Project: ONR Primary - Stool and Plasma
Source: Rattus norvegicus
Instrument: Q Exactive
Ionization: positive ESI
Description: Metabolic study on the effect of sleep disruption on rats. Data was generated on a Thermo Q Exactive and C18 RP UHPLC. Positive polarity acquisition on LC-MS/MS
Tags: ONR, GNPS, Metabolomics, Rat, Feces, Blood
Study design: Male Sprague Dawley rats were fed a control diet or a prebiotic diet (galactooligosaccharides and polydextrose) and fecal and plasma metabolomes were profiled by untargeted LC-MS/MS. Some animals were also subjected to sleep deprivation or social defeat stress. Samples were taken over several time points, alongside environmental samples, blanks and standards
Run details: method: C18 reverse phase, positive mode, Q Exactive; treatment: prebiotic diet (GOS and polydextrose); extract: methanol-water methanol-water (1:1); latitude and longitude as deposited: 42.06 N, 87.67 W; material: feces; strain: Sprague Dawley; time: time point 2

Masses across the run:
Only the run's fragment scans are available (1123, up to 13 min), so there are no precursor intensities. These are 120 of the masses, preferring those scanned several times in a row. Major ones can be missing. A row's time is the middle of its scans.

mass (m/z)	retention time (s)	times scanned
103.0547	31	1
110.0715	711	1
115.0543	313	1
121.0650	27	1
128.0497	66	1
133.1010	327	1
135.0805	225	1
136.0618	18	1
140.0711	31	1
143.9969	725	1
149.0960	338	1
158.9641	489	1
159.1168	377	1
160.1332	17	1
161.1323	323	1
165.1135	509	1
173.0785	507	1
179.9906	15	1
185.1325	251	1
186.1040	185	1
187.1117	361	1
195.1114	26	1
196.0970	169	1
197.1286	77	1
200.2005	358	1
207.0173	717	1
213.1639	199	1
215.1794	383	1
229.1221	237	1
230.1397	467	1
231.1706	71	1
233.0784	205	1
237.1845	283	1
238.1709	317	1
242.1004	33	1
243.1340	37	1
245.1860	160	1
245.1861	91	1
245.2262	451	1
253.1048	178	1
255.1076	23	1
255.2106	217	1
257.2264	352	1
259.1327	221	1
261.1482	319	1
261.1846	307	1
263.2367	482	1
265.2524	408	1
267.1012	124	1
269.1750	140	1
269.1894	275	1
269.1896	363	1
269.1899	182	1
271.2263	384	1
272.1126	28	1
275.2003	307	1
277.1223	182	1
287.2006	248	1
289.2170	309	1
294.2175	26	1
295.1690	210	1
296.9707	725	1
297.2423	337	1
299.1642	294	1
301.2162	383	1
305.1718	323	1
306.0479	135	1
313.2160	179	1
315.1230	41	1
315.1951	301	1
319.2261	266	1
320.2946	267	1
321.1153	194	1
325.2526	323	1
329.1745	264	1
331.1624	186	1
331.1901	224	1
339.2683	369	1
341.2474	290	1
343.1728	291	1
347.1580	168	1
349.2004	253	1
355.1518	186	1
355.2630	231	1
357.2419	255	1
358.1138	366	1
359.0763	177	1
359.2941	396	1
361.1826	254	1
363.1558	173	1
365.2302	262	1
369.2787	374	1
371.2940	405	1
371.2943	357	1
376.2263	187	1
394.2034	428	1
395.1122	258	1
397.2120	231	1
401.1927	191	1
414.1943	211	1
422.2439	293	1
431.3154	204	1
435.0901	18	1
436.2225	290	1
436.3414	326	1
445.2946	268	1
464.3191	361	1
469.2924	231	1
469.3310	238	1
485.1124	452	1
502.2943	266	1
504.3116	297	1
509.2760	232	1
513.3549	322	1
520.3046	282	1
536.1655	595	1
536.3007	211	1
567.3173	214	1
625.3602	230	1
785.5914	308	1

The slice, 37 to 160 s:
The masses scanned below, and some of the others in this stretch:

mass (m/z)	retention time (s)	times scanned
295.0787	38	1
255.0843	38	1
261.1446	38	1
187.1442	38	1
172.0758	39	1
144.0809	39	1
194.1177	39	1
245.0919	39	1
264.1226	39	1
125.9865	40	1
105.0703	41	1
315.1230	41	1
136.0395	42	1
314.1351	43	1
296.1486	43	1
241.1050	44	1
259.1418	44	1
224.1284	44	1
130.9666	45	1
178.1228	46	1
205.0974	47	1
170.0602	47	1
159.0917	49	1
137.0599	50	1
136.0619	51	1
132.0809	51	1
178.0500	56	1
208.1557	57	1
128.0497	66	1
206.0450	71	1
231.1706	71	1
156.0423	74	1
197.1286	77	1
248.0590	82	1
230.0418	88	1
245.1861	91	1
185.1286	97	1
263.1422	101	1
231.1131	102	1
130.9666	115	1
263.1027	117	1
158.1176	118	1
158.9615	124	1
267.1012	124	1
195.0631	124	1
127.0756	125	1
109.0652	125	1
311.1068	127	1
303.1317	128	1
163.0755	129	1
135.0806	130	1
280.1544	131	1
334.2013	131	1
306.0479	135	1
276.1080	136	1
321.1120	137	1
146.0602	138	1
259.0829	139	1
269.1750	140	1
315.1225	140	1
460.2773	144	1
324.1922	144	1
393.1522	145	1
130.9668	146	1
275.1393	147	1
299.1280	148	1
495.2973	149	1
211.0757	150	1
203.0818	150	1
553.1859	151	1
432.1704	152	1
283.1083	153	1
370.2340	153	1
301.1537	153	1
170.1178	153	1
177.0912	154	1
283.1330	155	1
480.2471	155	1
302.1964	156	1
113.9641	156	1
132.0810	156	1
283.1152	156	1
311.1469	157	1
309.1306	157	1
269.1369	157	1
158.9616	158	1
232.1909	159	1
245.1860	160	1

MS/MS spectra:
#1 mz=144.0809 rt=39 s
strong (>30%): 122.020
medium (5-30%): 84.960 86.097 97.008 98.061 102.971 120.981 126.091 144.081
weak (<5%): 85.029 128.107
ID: Ion formula C10H10N+; adduct and structure open. May be an in-source fragment. Much of the strong signal is not assigned to this ion.

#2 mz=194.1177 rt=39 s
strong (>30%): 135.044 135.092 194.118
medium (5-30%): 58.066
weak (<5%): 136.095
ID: Ion formula probably C11H16NO2+.

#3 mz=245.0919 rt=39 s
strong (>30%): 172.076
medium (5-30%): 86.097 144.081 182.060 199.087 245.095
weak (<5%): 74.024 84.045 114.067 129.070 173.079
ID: C13H13N2O3+; most likely C13H12N2O3 as [M+H]+. No structure assigned. Confidence 0.97.
Ranked candidates for C13H12N2O3 [M+H]+:
- O=Cn1c2c(c3ccccc31)CC(C(=O)O)NC2, p=0.24
- O=C1Cc2[nH]c3ccccc3c2CC(C(=O)O)N1, p=0.06
- O=CC1NC(C(=O)O)Cc2c1[nH]c1ccccc21 (in silico), p=0.05
- O=C1C=C2C=CC=C3NC=C(CC(C(=O)O)N1)C23, p=0.04
- none of these, p=0.61
Annotated peaks:
- 245.095 = C13H13N2O3+ (precursor)
- 199.087 = C12H11N2O+ loss of CH2O2
- 182.060 = C12H8NO+ loss of CH5NO2
- 172.076 = C11H10NO+ loss of C2H3NO2
- 144.081 = C10H10N+ loss of C3H3NO3
- 129.070 = C10H9+ loss of C3H4N2O3
- 84.045 = C4H6NO+ loss of C9H7NO2
- 74.024 = C2H4NO2+ loss of C11H9NO

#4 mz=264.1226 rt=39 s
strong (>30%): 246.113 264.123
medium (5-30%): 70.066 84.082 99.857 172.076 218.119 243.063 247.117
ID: C14H18NO4+; most likely C14H17NO4 as [M+H]+. No structure assigned. Confidence 0.71.
Annotated peaks:
- 264.123 = C14H18NO4+ (precursor)
- 246.113 = C14H16NO3+ loss of H2O
- 218.119 = C13H16NO2+ loss of CH2O2
- 172.076 = C11H10NO+ loss of C3H8O3
- 84.082 = C5H10N+ loss of C9H8O4
- 70.066 = C4H8N+ loss of C10H10O4

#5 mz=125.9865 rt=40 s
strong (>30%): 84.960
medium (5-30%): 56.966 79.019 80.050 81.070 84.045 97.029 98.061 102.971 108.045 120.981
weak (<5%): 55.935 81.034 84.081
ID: Reads as calcium adduct ion (CaC3H4NO2+). Confidence 0.65.

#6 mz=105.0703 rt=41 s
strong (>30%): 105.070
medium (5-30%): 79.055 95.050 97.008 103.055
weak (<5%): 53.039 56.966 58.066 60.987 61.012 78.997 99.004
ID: Ion formula C8H9+; adduct and structure open.

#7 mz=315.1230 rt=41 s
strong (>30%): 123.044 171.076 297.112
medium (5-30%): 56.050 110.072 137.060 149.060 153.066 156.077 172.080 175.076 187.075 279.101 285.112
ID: Ion formula probably C18H19O5+. Confidence 0.84.
Annotated peaks:
- 297.112 = C18H17O4+ loss of H2O
- 285.112 = C17H17O4+ loss of CH2O
- 279.101 = C18H15O3+ loss of 2 H2O
- 187.075 = C12H11O2+ loss of C6H8O3
- 175.076 = C11H11O2+ loss of C7H8O3
- 149.060 = C9H9O2+ loss of C9H10O3
- 137.060 = C8H9O2+ loss of C10H10O3
- 123.044 = C7H7O2+ loss of C11H12O3

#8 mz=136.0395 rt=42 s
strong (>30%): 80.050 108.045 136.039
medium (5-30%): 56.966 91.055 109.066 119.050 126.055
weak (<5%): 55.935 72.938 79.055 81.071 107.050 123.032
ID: [M+H-H2O]+ of C7H7NO3; best candidate, uncertain: 5-Aminosalicylic acid, Nc1ccc(O)c(C(=O)O)c1. Confidence 0.64. Likely class: Benzene and substituted derivatives.
Ranked candidates for C7H7NO3 [M+H-H2O]+:
- 5-Aminosalicylic acid, Nc1ccc(O)c(C(=O)O)c1, p=0.64
- 3-Hydroxyanthranilic acid, Nc1c(O)cccc1C(=O)O, p=0.06
- 3-aminosalicylic acid, Nc1cccc(C(=O)O)c1O, p=0.04
- none of these, p=0.26
Annotated peaks:
- 136.039 = C7H6NO2+ (precursor)
- 108.045 = C6H6NO+ loss of CO
- 80.050 = C5H6N+ loss of C2O2

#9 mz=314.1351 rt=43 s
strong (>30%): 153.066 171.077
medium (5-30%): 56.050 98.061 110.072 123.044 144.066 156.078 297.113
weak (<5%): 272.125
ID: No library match. Formula candidates: C13H20N3O6+ 0.54. Top candidate: [M+H]+ of C13H19N3O6. Under C13H20N3O6+: fragments: 272.125 C11H18N3O5+, 171.077 C7H11N2O3+, 156.078 C6H10N3O2+, 153.066 C7H9N2O2+, 144.066 C6H10NO3+, 123.044 C7H7O2+, 110.072 C5H8N3+, 98.061 C5H8NO+, 56.050 C3H6N+.

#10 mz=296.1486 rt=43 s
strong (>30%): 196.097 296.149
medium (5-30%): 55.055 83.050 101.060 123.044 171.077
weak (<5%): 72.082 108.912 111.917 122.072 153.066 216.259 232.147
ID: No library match. Formula candidates: C15H22NO5+ 0.58. Under C15H22NO5+: fragments: 196.097 C10H14NO3+, 123.044 C7H7O2+, 101.060 C5H9O2+, 83.050 C5H7O+, 72.082 C4H10N+, 55.055 C4H7+.

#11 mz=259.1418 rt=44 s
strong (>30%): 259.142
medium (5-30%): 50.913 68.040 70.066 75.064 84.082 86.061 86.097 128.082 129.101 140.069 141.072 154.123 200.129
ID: C13H20N2NaO2+; most likely C13H20N2O2 as [M+Na]+. No structure assigned. Another ion of the same compound would help confirm this. Confidence 0.89.
Annotated peaks:
- 259.142 = C13H20N2NaO2+ (precursor)
- 200.129 = C11H17N2Na+•
- 154.123 = C9H16NO+ loss of C4H4NNaO
- 140.069 = C5H11NNaO2+ loss of C8H9N
- 86.097 = C5H12N+ loss of C8H8NNaO2
- 86.061 = C4H8NO+ loss of C9H12NNaO
- 84.082 = C5H10N+ loss of C8H10NNaO2
- 70.066 = C4H8N+ loss of C9H12NNaO2

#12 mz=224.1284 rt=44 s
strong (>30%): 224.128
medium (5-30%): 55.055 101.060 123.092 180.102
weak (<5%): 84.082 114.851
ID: Ion formula probably C12H18NO3+. This scan alone may not settle the call. Confidence 0.87.
Annotated peaks:
- 224.128 = C12H18NO3+ (precursor)
- 180.102 = C10H14NO2+ loss of C2H4O
- 101.060 = C5H9O2+ loss of C7H9NO
- 84.082 = C5H10N+ loss of C7H8O3
- 55.055 = C4H7+ loss of C8H11NO3

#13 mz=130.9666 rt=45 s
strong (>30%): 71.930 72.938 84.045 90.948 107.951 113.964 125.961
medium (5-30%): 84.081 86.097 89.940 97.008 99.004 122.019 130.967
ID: Reads as inorganic or metal-containing ion. Confidence 0.80.

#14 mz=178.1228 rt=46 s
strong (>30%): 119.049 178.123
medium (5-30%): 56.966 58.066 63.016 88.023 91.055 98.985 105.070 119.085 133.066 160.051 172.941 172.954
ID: C11H16NO+; most likely C11H15NO as [M+H]+. No structure assigned. This scan alone may not settle the call. Confidence 0.91.
Annotated peaks:
- 178.123 = C11H16NO+ (precursor)
- 133.066 = C9H9O+ loss of C2H7N
- 119.085 = C9H11+ loss of C2H5NO
- 119.049 = C8H7O+ loss of C3H9N
- 105.070 = C8H9+ loss of C3H7NO
- 91.055 = C7H7+ loss of C4H9NO
- 58.066 = C3H8N+ loss of C8H8O

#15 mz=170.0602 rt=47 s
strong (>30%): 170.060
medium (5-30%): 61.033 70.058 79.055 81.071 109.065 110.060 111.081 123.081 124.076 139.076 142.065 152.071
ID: Ion formula probably C11H8NO+.

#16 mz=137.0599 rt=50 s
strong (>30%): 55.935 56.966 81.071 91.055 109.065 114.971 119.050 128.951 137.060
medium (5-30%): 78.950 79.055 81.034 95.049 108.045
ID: Ion formula C8H9O2+; adduct and structure open.

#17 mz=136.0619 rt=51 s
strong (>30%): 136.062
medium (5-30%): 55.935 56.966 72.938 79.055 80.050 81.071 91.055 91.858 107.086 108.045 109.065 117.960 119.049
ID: Ion formula probably C5H6N5+. This scan alone may not settle the call.

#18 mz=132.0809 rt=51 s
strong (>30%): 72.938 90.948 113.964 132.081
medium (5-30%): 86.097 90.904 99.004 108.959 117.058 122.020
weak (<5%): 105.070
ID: Ion formula probably C9H10N+. Much of the strong signal is not assigned to this ion.

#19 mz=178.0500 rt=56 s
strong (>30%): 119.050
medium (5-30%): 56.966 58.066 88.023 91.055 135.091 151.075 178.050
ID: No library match. Formula candidates: C9H8NO3+ 0.81. Under C9H8NO3+: fragments: 119.050 C8H7O+, 91.055 C7H7+.

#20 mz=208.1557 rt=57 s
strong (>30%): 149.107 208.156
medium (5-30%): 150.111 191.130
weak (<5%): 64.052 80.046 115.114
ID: C10H18N5+; most likely C10H17N5 as [M+H]+. No structure assigned. Confidence 0.82.
Ranked candidates for C10H17N5 [M+H]+:
- 2-[4-(pyridin-2-ylamino)butyl]guanidine, NC(N)=NCCCCNc1ccccn1, p=0.16
- Cc1cc(N)nc(CCCN=C(N)N)c1 (in silico), p=0.03
- none of these, p=0.81
Annotated peaks:
- 208.156 = C10H18N5+ (precursor)
- 191.130 = C10H15N4+ loss of NH3
- 149.107 = C9H13N2+ loss of CH5N3

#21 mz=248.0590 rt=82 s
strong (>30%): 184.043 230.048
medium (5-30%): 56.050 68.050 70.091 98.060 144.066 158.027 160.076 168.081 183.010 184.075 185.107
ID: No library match. Formula candidates: C9H14NO5S+ 0.60. Top candidate: [M+H]+ of C9H13NO5S. Under C9H14NO5S+: assigned ions: 230.048 C9H12NO4S+, 184.043 C8H10NO2S+, 158.027 C6H8NO2S+, 144.066 C6H10NO3+, 98.060 C5H8NO+, 68.050 C4H6N+, 56.050 C3H6N+. Mass differences fit H2O to 230.048, CH2O2 + H2O to 184.043.

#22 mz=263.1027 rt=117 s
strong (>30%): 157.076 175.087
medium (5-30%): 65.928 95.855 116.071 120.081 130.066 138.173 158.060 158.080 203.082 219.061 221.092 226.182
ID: C13H15N2O4+; most likely C13H14N2O4 as [M+H]+. No structure assigned. Confidence 0.97. Likely class: Indoles and derivatives.
Ranked candidates for C13H14N2O4 [M+H]+:
- CC(=O)N1C(C(=O)O)CC2(O)c3ccccc3NC12, p=0.40
- 2-acetamido-3-(2-oxo-1,3-dihydroindol-3-yl)propanoic acid, CC(=O)NC(CC1C(=O)Nc2ccccc21)C(=O)O, p=0.16
- none of these, p=0.44
Annotated peaks:
- 221.092 = C11H13N2O3+ loss of C2H2O
- 203.082 = C11H11N2O2+ loss of C2H4O2
- 175.087 = C10H11N2O+ loss of C3H4O3
- 158.060 = C10H8NO+ loss of C3H7NO3
- 157.076 = C10H9N2+ loss of C3H6O4
- 130.066 = C9H8N+ loss of C4H7NO4
- 120.081 = C8H10N+ loss of C5H5NO4
- 116.071 = C5H10NO2+ loss of C8H5NO2

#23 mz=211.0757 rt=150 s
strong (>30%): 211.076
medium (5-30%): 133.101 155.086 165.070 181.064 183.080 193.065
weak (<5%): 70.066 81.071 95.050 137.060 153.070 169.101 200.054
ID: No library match. No confident formula. Mass differences fit H2O to 193.065, CO to 183.080, CH2O to 181.064, CH2O2 to 165.070. Low-mass fragments fit 155.086 C12H11+, 133.101 C10H13+, 70.066 C4H8N+.

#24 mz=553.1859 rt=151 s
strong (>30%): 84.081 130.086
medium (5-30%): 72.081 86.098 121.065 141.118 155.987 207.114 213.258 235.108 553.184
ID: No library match. No confident formula. Low-mass fragments fit 130.086 C6H12NO2+, 121.065 C8H9O+, 84.081 C5H10N+, 72.081 C4H10N+. Often a marker: 84.081 (lysine or pipecolate immonium); isomers are possible.

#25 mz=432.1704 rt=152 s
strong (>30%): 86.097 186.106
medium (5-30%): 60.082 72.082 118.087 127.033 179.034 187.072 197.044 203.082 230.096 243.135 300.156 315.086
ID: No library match. No confident formula. Low-mass fragments fit 118.087 C5H12NO2+, 86.097 C5H12N+. Often a marker: 86.097 (leucine or isoleucine immonium); isomers are possible.

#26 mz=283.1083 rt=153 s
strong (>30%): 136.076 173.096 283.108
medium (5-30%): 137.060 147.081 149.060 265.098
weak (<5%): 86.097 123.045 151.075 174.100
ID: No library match. Formula candidates: C16H15N2O3+ 0.42. Low-mass fragments fit 137.060 C8H9O2+, 136.076 C8H10NO+. Often a marker: 136.076 (tyrosine immonium); isomers are possible.

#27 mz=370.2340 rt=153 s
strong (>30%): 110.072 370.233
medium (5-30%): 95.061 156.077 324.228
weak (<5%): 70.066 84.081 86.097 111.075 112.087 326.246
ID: Ion formula probably C18H32N3O5+. Confidence 0.84. Likely class: Carboxylic acids and derivatives.
Annotated peaks:
- 370.233 = C18H32N3O5+ (precursor)
- 324.228 = C17H30N3O3+ loss of CH2O2
- 156.077 = C6H10N3O2+
- 112.087 = C5H10N3+
- 110.072 = C5H8N3+
- 95.061 = C5H7N2+
- 86.097 = C5H12N+
- 84.081 = C5H10N+
- 70.066 = C4H8N+

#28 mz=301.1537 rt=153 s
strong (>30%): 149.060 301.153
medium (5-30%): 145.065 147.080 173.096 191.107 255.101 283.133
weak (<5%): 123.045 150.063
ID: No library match. Formula candidates: C17H21N2O3+ 0.24; C13H27NaO4P+ 0.17.

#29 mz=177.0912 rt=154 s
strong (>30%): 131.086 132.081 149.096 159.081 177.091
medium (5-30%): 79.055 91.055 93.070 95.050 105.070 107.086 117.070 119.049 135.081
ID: C11H13O2+; most likely C11H12O2 as [M+H]+. No structure assigned. Confidence 0.82.
Ranked candidates for C11H12O2 [M+H]+:
- tetracyclo[6.3.0.02,6.05,9]undecane-3,11-dione, O=C1CC2C3CC(=O)C4C3CC2C14, p=0.06
- 2,3a,5,6,7,7a-hexahydro-1H-cyclopenta[a]pentalene-3,4-dione, O=C1CCC2=C1C1C(=O)CCC1C2, p=0.04
- none of these, p=0.90
Annotated peaks:
- 177.091 = C11H13O2+ (precursor)
- 159.081 = C11H11O+ loss of H2O
- 149.096 = C10H13O+ loss of CO
- 135.081 = C9H11O+ loss of C2H2O
- 131.086 = C10H11+ loss of CH2O2
- 119.049 = C8H7O+ loss of C3H6O
- 117.070 = C9H9+ loss of C2H4O2
- 107.086 = C8H11+ loss of C3H2O2
- 105.070 = C8H9+ loss of C3H4O2
- 95.050 = C6H7O+ loss of C5H6O
- 93.070 = C7H9+ loss of C4H4O2
- 91.055 = C7H7+ loss of C4H6O2
- 79.055 = C6H7+ loss of C5H6O2

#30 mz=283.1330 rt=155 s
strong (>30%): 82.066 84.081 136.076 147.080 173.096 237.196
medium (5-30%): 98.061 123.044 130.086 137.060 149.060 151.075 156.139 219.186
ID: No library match. No confident formula. Low-mass fragments fit 156.139 C9H18NO+, 136.076 C8H10NO+, 130.086 C6H12NO2+, 123.044 C7H7O2+, 98.061 C5H8NO+, 84.081 C5H10N+, 82.066 C5H8N+. Often a marker: 136.076 (tyrosine immonium), 84.081 (lysine or pipecolate immonium); isomers are possible.

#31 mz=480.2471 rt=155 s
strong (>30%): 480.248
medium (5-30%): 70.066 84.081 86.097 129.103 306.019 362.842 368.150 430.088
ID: C25H35N3NaO5+; most likely C25H35N3O5 as [M+Na]+. No structure assigned. Confidence 0.88. Likely class: Phenols. Another ion of the same compound would help confirm this.
Annotated peaks:
- 480.248 = C25H35N3NaO5+ (precursor)
- 368.150 = C21H22NO5+
- 129.103 = C6H13N2O+
- 86.097 = C5H12N+
- 84.081 = C5H10N+
- 70.066 = C4H8N+

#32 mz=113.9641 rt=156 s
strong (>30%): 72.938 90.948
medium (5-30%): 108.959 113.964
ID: Reads as iron adduct ion (FeC2H4NO+). Confidence 0.97.

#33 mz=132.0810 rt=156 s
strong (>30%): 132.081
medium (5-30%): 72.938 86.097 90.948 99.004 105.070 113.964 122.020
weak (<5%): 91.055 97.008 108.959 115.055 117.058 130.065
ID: Ion formula probably C9H10N+.

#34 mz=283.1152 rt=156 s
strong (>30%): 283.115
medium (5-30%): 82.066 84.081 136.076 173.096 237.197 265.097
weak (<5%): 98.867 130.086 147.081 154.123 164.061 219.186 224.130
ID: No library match. No confident formula. Low-mass fragments fit 136.076 C8H10NO+, 130.086 C6H12NO2+, 82.066 C5H8N+. Often a marker: 136.076 (tyrosine immonium); isomers are possible.

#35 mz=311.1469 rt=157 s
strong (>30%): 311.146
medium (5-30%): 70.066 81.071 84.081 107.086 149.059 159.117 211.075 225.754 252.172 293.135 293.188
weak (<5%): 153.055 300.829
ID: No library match. No confident formula. Low-mass fragments fit 159.117 C12H15+, 107.086 C8H11+, 84.081 C5H10N+, 81.071 C6H9+, 70.066 C4H8N+. Often a marker: 84.081 (lysine or pipecolate immonium), 70.066 (proline immonium); isomers are possible.

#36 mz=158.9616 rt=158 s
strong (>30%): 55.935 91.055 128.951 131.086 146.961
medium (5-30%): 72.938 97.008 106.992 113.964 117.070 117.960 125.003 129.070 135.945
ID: Reads as salt cluster ion. Confidence 0.97.

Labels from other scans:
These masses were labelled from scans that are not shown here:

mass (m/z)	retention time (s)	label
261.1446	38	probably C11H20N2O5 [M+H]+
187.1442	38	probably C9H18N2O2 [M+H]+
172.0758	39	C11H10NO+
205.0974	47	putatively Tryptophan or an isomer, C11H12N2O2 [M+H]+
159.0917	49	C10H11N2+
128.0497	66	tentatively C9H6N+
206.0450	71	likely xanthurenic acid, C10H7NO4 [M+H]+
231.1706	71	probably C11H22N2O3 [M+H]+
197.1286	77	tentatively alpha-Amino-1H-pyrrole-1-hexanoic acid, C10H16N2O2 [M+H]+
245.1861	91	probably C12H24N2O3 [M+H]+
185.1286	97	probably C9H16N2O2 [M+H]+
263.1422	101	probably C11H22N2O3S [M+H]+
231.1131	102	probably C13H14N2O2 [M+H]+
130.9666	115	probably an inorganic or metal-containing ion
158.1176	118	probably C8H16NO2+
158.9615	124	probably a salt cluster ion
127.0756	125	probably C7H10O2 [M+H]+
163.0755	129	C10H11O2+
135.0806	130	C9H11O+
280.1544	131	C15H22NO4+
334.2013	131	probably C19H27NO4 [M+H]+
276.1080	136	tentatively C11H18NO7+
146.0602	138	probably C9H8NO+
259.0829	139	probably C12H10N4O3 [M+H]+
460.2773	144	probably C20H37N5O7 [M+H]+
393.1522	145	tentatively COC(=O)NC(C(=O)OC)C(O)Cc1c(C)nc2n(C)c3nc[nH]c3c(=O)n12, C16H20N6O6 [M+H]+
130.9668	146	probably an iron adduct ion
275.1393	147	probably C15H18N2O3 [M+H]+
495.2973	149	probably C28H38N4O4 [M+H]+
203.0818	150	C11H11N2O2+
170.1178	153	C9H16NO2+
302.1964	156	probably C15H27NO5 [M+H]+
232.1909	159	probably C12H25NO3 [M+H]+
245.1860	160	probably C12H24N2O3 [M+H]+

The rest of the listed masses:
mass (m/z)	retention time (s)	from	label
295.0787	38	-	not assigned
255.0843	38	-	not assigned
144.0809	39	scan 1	probably C10H10N+ (the spectrum may be mixed)
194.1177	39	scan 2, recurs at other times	tentatively C11H16NO2+ (perhaps background, or a peak's tail)
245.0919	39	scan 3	probably C13H12N2O3 [M+H]+
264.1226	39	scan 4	probably C14H17NO4 [M+H]+
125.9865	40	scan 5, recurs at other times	probably a calcium adduct ion (perhaps background, or a peak's tail)
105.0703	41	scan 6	probably C8H9+
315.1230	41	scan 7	tentatively C18H19O5+
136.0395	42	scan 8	tentatively 5-Aminosalicylic acid, C7H7NO3 [M+H-H2O]+
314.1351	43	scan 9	not assigned
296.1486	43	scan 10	not assigned
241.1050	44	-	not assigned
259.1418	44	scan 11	probably C13H20N2O2 [M+Na]+
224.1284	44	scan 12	tentatively C12H18NO3+
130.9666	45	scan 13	probably an inorganic or metal-containing ion
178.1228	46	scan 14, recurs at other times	probably C11H15NO [M+H]+ (perhaps background, or a peak's tail)
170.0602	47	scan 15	tentatively C11H8NO+
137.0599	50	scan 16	probably C8H9O2+
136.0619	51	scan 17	tentatively C5H6N5+
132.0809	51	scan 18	tentatively C9H10N+ (the spectrum may be mixed)
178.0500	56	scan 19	not assigned
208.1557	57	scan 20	probably C10H17N5 [M+H]+
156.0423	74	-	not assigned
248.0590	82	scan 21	not assigned
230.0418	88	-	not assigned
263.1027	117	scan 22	probably C13H14N2O4 [M+H]+
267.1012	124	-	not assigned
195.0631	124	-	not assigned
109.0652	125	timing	probably [M+H-H2O]+ of the molecule that gives 127.0756 (C7H10O2)
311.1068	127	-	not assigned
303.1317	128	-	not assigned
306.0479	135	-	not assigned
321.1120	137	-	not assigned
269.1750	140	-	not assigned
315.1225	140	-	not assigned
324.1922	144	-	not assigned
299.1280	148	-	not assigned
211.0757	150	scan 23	not assigned
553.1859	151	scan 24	not assigned
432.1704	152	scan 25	not assigned
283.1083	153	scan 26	not assigned
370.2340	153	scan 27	tentatively C18H32N3O5+
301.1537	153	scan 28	not assigned
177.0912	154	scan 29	probably C11H12O2 [M+H]+
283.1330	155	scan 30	not assigned
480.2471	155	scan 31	probably C25H35N3O5 [M+Na]+
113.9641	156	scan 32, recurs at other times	probably an iron adduct ion (perhaps background, or a peak's tail)
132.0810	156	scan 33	tentatively C9H10N+
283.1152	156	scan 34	not assigned
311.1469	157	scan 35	not assigned
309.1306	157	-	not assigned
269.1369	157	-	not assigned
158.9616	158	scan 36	probably a salt cluster ion

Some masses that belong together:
- At 125 s, 2 masses probably come from one molecule, C7H10O2: 127.0756 [M+H]+ and 109.0652 [M+H-H2O]+.